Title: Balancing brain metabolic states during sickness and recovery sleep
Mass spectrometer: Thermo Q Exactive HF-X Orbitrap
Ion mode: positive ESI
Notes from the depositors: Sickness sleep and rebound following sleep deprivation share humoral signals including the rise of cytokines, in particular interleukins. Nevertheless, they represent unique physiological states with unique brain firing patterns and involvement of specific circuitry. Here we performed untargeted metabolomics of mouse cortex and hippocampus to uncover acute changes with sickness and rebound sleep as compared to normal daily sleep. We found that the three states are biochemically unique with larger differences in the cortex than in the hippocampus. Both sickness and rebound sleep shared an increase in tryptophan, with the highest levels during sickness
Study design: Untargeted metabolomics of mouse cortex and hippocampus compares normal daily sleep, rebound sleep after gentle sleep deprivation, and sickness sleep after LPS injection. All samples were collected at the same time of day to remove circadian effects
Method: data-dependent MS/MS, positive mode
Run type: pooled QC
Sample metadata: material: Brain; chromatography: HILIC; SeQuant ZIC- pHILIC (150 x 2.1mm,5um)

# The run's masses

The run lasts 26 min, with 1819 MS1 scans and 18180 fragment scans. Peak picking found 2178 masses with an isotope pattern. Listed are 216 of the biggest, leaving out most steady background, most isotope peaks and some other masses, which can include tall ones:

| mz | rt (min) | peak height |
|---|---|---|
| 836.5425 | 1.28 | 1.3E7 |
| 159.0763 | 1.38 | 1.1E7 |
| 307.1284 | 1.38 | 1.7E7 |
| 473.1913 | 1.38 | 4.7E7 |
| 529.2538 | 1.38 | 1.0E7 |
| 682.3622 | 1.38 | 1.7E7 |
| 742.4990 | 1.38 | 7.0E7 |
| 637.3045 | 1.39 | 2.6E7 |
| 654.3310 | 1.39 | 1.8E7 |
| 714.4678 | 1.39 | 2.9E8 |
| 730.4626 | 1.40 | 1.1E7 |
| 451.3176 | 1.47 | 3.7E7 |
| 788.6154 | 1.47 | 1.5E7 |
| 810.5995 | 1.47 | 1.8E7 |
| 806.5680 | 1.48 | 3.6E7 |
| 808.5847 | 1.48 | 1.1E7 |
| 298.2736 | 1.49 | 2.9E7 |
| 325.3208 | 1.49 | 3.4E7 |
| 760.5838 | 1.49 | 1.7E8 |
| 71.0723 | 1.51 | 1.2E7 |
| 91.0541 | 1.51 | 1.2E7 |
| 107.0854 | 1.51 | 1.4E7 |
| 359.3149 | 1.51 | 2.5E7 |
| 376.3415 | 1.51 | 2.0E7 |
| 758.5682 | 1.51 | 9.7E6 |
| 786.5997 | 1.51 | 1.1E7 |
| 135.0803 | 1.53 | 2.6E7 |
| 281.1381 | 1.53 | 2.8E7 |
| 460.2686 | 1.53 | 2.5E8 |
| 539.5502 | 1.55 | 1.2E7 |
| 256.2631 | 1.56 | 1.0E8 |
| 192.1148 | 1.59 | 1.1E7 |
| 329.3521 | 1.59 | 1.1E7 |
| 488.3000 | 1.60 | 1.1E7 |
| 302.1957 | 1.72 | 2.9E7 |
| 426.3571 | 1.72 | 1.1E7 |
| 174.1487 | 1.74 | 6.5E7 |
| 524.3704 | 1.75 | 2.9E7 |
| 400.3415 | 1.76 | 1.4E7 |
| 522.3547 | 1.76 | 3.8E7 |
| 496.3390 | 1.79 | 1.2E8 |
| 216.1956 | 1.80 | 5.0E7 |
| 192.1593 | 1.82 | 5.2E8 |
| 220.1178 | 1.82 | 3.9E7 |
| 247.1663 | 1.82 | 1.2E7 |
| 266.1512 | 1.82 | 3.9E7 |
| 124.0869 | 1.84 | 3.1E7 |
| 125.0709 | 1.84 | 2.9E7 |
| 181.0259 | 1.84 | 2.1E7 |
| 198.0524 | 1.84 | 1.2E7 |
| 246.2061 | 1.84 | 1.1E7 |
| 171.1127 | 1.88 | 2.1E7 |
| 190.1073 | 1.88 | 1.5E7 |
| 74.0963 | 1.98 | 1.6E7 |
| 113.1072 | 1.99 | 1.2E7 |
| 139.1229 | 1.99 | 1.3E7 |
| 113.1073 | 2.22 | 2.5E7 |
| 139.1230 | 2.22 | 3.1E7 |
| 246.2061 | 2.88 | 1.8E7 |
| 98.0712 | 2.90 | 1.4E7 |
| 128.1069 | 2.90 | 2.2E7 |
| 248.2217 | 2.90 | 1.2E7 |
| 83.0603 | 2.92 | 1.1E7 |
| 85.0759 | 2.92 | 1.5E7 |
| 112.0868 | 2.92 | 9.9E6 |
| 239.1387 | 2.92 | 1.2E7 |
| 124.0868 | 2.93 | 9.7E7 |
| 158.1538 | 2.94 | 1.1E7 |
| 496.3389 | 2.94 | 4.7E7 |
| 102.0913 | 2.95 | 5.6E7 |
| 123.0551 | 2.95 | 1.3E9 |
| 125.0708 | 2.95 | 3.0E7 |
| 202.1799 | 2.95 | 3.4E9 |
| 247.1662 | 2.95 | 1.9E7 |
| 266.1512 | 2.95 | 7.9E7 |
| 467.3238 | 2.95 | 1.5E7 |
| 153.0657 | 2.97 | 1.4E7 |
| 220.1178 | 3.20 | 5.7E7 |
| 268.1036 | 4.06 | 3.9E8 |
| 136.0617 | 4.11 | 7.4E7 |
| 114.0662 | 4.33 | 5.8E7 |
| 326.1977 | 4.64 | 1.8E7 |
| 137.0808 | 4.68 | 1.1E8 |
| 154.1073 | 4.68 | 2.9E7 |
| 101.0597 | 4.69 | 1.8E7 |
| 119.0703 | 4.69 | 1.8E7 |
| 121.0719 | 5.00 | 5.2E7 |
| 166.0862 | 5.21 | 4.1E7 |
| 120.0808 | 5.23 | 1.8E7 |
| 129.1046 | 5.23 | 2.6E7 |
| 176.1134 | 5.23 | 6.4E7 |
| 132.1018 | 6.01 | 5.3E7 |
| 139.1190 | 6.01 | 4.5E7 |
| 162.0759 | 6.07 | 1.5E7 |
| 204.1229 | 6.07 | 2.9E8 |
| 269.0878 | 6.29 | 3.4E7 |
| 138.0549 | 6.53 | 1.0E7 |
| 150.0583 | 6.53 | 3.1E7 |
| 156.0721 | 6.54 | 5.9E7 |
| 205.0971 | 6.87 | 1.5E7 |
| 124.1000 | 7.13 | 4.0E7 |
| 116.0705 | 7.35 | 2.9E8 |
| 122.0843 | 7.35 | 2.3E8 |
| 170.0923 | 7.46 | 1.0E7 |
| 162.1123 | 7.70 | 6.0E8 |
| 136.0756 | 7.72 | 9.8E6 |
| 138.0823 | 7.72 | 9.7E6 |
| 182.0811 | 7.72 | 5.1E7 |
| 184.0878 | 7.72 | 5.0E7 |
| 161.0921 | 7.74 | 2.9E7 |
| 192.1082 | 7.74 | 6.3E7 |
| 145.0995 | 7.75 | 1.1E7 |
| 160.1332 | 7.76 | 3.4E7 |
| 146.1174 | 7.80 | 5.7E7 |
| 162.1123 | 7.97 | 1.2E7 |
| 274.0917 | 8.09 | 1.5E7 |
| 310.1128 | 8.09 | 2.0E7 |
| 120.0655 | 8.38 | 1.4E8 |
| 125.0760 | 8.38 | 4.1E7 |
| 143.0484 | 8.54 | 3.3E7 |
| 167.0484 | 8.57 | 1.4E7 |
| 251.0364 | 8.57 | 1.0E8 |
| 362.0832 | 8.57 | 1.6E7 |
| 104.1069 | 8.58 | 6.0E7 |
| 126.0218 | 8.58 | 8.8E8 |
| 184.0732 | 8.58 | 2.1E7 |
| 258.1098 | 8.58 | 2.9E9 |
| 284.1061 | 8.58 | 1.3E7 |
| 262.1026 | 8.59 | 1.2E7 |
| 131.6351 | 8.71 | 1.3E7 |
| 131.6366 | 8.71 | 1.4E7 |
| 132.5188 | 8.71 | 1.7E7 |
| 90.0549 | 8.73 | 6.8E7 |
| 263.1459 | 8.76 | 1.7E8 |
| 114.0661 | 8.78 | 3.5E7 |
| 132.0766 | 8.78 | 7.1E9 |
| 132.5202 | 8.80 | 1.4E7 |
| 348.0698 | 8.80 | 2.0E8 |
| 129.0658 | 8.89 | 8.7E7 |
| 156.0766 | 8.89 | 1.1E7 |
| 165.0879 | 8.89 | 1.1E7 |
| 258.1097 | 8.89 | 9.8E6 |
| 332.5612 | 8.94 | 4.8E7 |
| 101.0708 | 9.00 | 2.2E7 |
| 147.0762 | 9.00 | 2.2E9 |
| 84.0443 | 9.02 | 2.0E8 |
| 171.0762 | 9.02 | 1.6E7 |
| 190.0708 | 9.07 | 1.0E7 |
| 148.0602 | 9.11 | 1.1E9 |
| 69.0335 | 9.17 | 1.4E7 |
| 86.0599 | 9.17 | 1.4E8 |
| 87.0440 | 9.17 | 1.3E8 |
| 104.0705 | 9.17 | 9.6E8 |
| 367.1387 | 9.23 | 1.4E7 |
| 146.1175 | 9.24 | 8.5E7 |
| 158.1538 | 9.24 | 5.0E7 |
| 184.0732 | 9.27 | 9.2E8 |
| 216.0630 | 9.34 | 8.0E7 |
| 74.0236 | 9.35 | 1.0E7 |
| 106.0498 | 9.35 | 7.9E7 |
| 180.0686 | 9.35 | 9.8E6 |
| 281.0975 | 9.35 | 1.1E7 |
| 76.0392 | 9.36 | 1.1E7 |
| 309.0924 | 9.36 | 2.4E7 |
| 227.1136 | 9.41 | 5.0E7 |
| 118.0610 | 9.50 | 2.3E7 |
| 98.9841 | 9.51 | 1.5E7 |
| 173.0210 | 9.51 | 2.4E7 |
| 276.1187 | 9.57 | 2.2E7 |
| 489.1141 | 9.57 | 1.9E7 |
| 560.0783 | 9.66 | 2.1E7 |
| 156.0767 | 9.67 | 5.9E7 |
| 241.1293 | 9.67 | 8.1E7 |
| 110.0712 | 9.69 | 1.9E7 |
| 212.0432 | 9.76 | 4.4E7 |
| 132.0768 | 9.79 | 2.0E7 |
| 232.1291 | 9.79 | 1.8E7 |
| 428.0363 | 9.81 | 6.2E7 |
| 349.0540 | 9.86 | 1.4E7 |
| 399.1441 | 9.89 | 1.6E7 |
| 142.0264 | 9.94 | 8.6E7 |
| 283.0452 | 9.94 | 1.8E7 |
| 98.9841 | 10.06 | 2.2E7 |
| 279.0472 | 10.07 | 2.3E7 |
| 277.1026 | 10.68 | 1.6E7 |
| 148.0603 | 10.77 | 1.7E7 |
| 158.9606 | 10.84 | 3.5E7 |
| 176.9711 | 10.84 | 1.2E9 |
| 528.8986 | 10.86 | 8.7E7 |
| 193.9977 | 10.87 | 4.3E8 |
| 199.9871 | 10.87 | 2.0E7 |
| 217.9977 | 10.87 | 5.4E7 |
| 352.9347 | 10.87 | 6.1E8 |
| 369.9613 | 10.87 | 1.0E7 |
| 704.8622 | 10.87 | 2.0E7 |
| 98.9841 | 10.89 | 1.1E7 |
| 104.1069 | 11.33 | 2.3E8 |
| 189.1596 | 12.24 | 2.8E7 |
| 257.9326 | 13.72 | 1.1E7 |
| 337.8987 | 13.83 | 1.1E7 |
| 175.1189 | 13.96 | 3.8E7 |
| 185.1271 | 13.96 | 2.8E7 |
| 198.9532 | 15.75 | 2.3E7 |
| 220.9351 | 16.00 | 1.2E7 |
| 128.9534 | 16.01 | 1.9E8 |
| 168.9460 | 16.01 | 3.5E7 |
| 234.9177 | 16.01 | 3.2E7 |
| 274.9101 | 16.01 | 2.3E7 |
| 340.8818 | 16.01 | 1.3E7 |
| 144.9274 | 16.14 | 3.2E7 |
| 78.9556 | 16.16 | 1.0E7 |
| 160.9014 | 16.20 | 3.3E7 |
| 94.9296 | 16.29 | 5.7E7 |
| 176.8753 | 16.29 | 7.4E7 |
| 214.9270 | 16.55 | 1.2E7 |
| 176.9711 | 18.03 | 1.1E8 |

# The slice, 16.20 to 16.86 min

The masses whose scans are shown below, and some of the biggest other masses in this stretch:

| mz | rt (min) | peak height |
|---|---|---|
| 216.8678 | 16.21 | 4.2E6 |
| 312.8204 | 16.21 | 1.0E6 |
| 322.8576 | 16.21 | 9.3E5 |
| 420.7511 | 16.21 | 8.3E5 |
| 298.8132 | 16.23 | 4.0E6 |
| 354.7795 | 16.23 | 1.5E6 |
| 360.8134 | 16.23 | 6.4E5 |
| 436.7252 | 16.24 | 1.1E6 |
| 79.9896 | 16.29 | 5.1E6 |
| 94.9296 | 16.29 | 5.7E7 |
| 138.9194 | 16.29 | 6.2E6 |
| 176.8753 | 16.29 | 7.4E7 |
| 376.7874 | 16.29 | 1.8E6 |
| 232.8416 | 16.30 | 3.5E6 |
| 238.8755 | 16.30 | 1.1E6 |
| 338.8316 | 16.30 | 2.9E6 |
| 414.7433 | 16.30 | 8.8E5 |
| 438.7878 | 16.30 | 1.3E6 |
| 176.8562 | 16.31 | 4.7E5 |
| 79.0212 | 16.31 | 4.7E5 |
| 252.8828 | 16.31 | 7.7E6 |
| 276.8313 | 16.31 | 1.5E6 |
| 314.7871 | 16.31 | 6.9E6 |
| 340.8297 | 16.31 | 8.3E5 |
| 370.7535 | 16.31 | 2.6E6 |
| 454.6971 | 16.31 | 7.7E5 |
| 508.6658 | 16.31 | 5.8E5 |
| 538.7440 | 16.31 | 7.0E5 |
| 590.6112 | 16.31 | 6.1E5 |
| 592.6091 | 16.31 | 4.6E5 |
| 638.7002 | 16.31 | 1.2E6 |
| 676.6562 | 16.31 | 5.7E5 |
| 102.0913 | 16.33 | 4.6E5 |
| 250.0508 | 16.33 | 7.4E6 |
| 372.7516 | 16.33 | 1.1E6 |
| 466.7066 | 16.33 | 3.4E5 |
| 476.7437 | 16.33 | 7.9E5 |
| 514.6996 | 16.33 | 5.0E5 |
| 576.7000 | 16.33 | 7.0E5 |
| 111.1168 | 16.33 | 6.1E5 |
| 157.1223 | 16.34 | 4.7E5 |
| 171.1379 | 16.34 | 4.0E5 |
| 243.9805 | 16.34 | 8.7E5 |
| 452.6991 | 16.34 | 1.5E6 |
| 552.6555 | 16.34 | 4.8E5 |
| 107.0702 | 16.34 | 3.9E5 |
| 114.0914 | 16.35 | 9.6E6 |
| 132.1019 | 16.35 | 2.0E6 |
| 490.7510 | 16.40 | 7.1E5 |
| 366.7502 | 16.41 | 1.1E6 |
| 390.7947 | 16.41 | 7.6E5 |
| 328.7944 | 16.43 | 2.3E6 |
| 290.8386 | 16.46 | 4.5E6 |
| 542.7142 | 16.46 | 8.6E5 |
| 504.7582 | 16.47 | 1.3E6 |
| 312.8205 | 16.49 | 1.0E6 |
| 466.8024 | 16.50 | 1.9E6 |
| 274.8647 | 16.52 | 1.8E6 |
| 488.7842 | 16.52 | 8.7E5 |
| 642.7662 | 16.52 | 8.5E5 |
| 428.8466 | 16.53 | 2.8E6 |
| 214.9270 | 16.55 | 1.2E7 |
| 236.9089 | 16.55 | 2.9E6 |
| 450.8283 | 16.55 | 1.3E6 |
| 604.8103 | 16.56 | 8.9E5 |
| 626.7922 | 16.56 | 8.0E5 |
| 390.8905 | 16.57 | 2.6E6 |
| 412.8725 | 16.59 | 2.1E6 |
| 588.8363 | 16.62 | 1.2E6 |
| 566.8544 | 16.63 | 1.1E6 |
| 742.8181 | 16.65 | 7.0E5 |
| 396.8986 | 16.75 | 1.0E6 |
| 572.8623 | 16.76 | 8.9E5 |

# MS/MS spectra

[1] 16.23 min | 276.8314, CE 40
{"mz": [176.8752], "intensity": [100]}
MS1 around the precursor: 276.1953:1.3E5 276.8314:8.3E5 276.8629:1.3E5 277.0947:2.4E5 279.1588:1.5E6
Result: Reads as inorganic or metal-containing ion. (p = 0.80)

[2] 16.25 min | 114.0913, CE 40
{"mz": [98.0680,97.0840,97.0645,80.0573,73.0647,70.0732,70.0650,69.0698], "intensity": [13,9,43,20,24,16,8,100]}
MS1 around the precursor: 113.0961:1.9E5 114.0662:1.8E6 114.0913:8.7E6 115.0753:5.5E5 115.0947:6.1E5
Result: Composition C6H12NO+; not identified further. (p = 1.00).
Fragment ions:
m/z 69.0698 C5H9+
m/z 70.0650 C4H8N+
m/z 73.0647 C4H9O+
m/z 97.0645 C6H9O+

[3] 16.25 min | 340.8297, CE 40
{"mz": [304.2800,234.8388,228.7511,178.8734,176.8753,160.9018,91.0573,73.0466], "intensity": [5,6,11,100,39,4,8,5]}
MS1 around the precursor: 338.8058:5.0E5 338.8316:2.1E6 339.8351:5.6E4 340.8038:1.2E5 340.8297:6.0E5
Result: Reads as inorganic or metal-containing ion. (p = 0.80)

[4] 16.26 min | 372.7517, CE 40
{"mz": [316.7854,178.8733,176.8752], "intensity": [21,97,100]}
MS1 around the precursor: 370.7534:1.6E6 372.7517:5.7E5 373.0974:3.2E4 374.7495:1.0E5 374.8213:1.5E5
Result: Reads as inorganic or metal-containing ion. (p = 0.80)

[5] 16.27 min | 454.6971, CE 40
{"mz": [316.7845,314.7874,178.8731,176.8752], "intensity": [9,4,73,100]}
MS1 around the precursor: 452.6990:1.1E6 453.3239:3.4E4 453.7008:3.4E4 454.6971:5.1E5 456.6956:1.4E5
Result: Reads as inorganic or metal-containing ion. (p = 0.80)

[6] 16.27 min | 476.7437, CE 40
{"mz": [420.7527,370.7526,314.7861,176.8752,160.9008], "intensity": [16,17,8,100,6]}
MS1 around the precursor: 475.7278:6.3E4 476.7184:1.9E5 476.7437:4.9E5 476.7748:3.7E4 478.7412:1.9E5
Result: Reads as inorganic or metal-containing ion. (p = 0.80)

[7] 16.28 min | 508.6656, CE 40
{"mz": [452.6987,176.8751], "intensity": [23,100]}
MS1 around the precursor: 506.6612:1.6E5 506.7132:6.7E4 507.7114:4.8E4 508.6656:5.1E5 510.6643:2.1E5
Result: Reads as inorganic or metal-containing ion. (p = 0.80)

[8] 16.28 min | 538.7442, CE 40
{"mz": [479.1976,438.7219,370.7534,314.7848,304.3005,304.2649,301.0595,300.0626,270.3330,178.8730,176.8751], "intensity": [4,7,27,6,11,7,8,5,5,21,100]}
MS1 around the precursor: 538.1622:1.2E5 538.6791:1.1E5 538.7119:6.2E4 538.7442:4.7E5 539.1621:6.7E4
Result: Reads as inorganic or metal-containing ion. (p = 0.80)

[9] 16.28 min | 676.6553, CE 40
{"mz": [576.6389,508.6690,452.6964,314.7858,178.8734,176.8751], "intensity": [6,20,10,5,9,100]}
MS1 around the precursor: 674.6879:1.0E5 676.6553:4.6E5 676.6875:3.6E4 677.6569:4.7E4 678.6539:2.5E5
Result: Reads as inorganic or metal-containing ion. (p = 0.80)

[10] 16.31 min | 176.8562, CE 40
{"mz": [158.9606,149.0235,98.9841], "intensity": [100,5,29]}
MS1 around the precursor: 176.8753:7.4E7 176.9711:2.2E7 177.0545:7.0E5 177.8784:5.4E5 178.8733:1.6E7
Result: Reads as inorganic or metal-containing ion. (p = 0.65) The spectrum may be mixed.

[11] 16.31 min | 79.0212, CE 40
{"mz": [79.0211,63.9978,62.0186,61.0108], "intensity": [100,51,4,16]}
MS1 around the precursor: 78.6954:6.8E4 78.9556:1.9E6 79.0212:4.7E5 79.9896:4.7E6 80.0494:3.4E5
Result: [M+H]+ of C2H6OS; best candidate, uncertain: Dimethyl sulfoxide, C[S+](C)[O-]. (p = 0.65) The spectrum may be mixed.
Fragment ions:
m/z 61.0108 C2H5S+
m/z 79.0211 C2H7OS+ precursor
Possible structures for C2H6OS [M+H]+ (probability):
0.65 Dimethyl sulfoxide, C[S+](C)[O-]
0.35 other

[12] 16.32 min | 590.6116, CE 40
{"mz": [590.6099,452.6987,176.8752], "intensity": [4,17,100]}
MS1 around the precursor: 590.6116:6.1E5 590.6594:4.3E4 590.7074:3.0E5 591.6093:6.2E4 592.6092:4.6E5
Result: Reads as inorganic or metal-containing ion. (p = 0.65)

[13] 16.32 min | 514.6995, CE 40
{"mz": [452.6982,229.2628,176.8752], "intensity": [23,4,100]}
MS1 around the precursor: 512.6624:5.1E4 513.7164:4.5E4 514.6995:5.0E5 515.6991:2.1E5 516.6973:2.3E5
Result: Reads as inorganic or metal-containing ion. (p = 0.80)

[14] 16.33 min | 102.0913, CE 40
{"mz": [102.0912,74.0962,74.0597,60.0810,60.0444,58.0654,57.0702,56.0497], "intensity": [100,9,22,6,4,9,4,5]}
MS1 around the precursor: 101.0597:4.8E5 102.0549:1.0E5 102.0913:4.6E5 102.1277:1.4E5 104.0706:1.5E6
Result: Composition C5H12NO+; not identified further. (p = 1.00). Likely class: Carboxylic acids and derivatives.
Fragment ions:
m/z 56.0497 C3H6N+
m/z 57.0702 C4H9+
m/z 58.0654 C3H8N+
m/z 60.0444 C2H6NO+
m/z 60.0810 C3H10N+
m/z 74.0597 C3H8NO+
m/z 74.0962 C4H12N+
m/z 102.0912 C5H12NO+ precursor

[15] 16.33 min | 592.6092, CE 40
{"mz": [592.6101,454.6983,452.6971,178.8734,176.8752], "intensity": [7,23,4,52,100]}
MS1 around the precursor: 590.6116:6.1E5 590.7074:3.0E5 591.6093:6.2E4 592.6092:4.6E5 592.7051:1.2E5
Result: Reads as inorganic or metal-containing ion. (p = 0.65)

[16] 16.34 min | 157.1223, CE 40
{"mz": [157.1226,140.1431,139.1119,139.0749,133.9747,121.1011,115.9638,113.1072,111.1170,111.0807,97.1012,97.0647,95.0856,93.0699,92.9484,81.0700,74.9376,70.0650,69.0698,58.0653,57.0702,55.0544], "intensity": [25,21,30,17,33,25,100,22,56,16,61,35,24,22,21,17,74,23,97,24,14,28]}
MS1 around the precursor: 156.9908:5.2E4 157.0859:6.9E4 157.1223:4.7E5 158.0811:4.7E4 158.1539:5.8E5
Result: Neutral losses: H2O to 139.1119, 2 H2O to 121.1011, CH2O2 to 111.1170, C2H4O2 to 97.1012. Fragments with one fitting formula: 139.1119 C9H15O+, 113.1072 C6H13N2+, 111.1170 C8H15+, 111.0807 C7H11O+, 97.1012 C7H13+, 97.0647 C6H9O+, 95.0856 C7H11+, 81.0700 C6H9+, 69.0698 C5H9+, 57.0702 C4H9+, 55.0544 C4H7+.

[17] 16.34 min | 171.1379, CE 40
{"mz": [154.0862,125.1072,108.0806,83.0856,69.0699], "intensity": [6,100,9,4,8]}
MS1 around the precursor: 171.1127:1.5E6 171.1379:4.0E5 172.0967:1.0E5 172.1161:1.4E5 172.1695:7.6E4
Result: Tentative composition C10H19O2+. The spectrum may be mixed.

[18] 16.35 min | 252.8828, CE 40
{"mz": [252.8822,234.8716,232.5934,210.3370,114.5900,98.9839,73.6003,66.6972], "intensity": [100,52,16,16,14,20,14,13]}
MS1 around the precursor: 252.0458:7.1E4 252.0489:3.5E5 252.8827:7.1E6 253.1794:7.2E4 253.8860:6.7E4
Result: Reads as inorganic or metal-containing ion. A better scan would help confirm this. (p = 0.78)

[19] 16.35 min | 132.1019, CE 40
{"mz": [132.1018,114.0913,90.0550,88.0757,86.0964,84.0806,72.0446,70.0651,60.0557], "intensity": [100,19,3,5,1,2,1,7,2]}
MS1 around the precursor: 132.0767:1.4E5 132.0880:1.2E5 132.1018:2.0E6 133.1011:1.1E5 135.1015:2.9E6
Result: [M+H]+ of C6H13NO2. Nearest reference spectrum 4-(2-Hydroxyethyl)morpholine, C(O)CN1CCOCC1; the fit is partial, so an isomer is as likely.
Fragment ions:
m/z 70.0651 C4H8N+
m/z 84.0806 C5H10N+
m/z 86.0964 C5H12N+
m/z 88.0757 C4H10NO+
m/z 114.0913 C6H12NO+
m/z 132.1018 C6H14NO2+ precursor

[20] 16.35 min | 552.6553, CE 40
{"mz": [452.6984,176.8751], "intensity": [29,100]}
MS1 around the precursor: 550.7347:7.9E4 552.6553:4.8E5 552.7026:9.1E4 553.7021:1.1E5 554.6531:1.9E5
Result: Reads as inorganic or metal-containing ion. (p = 0.65)

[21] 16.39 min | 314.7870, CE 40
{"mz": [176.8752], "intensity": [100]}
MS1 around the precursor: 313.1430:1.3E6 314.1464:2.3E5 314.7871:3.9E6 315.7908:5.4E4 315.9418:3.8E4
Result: Reads as inorganic or metal-containing ion. A better scan would help confirm this. (p = 0.78)

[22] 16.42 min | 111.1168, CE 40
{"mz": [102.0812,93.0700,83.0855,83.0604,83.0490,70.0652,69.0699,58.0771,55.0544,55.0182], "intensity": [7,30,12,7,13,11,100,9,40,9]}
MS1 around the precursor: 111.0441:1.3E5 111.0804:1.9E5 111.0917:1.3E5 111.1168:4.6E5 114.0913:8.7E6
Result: Neutral losses: C3H6 to 69.0699, C4H8 to 55.0544. Fragments with one fitting formula: 83.0855 C6H11+, 69.0699 C5H9+, 55.0544 C4H7+. The spectrum may be mixed.

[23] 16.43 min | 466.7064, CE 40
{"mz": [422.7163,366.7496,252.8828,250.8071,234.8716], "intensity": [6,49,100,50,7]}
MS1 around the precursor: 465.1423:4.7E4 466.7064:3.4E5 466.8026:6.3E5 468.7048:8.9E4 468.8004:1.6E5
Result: Reads as inorganic or metal-containing ion. (p = 0.65) The spectrum may be mixed.

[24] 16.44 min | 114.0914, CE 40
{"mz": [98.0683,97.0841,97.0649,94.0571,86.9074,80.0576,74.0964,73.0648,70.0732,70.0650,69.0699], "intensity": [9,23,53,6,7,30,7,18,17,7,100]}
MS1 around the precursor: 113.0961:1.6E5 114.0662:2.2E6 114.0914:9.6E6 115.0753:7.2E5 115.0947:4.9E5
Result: Composition C6H12NO+; not identified further. (p = 1.00).
Fragment ions:
m/z 69.0699 C5H9+
m/z 70.0650 C4H8N+
m/z 73.0648 C4H9O+
m/z 97.0649 C6H9O+

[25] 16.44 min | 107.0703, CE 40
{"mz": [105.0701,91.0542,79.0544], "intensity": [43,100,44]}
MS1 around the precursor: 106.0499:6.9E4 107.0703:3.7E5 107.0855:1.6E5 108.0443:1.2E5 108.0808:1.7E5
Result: Likely formula C4H10O3 ([M+H]+, ion C4H11O3+). Much of the strong signal is not assigned to this ion.

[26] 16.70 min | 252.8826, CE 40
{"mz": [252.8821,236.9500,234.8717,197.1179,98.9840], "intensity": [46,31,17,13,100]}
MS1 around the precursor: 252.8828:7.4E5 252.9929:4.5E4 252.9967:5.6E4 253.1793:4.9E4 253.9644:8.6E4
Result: Reads as inorganic or metal-containing ion. (p = 0.80)

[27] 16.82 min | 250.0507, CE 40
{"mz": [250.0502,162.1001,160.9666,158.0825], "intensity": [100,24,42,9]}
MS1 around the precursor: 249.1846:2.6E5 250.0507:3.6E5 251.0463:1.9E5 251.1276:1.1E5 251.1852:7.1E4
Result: Composition C7H17KNO4S+; not identified further. Another ion of the same compound would help confirm this. (p = 0.92).
Fragment ions:
m/z 160.9666 C3H6KO3S+
m/z 250.0502 C7H17KNO4S+ precursor

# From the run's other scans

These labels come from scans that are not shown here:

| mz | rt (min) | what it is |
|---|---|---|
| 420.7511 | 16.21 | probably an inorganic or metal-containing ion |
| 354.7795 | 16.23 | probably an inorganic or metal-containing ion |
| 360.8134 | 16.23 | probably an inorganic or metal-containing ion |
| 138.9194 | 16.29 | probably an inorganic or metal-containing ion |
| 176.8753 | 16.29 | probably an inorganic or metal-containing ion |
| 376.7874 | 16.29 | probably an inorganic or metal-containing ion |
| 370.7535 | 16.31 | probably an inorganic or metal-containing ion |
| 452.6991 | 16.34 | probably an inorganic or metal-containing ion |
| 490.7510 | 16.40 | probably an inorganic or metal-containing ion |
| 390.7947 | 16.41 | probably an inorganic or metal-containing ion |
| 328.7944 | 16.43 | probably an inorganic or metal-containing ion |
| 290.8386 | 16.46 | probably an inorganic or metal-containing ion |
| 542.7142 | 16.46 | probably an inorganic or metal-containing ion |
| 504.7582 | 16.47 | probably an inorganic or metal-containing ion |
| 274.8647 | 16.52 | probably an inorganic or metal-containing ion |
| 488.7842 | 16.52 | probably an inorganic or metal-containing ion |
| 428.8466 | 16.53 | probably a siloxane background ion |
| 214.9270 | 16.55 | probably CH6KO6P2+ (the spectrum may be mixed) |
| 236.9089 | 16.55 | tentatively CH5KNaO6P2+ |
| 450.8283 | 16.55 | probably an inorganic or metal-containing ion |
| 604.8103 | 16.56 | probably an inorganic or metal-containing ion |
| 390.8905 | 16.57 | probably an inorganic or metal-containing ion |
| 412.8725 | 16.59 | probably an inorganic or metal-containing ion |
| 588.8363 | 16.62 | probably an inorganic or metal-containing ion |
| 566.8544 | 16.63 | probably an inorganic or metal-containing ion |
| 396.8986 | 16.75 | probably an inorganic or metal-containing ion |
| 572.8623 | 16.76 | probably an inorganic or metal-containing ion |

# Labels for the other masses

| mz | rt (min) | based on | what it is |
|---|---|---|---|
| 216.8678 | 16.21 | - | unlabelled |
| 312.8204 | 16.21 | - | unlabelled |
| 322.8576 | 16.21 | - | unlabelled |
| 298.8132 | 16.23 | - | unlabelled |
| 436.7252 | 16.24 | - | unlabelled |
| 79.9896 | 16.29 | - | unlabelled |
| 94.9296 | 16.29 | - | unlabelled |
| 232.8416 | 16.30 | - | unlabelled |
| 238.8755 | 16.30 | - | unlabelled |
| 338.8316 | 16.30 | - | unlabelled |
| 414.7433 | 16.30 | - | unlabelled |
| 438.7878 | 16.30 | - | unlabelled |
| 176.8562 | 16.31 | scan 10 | probably an inorganic or metal-containing ion |
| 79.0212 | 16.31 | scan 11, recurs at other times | tentatively Dimethyl sulfoxide, C2H6OS [M+H]+ (the spectrum may be mixed), usually a lab contaminant (perhaps background, or a peak's tail) |
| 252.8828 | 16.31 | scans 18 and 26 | probably an inorganic or metal-containing ion |
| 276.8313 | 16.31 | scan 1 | probably an inorganic or metal-containing ion |
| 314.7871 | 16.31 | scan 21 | probably an inorganic or metal-containing ion |
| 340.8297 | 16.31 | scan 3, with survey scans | probably an isotope peak of 338.8316 |
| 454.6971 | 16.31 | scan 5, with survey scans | probably an isotope peak of 452.6991 |
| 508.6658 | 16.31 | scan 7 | probably an inorganic or metal-containing ion |
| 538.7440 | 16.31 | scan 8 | probably an inorganic or metal-containing ion |
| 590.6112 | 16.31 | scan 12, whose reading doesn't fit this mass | unlabelled |
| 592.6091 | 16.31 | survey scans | probably an isotope peak of 590.6112 |
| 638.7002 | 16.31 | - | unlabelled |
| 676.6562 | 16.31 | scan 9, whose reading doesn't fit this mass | unlabelled |
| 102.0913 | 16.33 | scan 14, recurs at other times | C5H12NO+ (perhaps background, or a peak's tail) |
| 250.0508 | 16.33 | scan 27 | probably C7H17KNO4S+ |
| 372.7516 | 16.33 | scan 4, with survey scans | probably an isotope peak of 370.7535 |
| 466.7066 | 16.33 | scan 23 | probably an inorganic or metal-containing ion |
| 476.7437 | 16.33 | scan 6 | probably an inorganic or metal-containing ion |
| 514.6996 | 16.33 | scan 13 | probably an inorganic or metal-containing ion |
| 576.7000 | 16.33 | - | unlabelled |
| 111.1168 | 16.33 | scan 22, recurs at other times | unlabelled (perhaps background, or a peak's tail) |
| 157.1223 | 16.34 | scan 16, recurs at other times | unlabelled (perhaps background, or a peak's tail) |
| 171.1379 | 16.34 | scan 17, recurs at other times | tentatively C10H19O2+ (the spectrum may be mixed) (perhaps background, or a peak's tail) |
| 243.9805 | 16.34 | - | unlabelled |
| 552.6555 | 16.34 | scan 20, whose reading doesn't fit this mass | unlabelled |
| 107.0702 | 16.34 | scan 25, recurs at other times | probably C4H10O3 [M+H]+ (the spectrum may be mixed) (perhaps background, or a peak's tail) |
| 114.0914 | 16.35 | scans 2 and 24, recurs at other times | C6H12NO+ (perhaps background, or a peak's tail) |
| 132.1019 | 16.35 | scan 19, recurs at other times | tentatively 4-(2-Hydroxyethyl)morpholine or an isomer, C6H13NO2 [M+H]+, usually a lab contaminant (perhaps background, or a peak's tail) |
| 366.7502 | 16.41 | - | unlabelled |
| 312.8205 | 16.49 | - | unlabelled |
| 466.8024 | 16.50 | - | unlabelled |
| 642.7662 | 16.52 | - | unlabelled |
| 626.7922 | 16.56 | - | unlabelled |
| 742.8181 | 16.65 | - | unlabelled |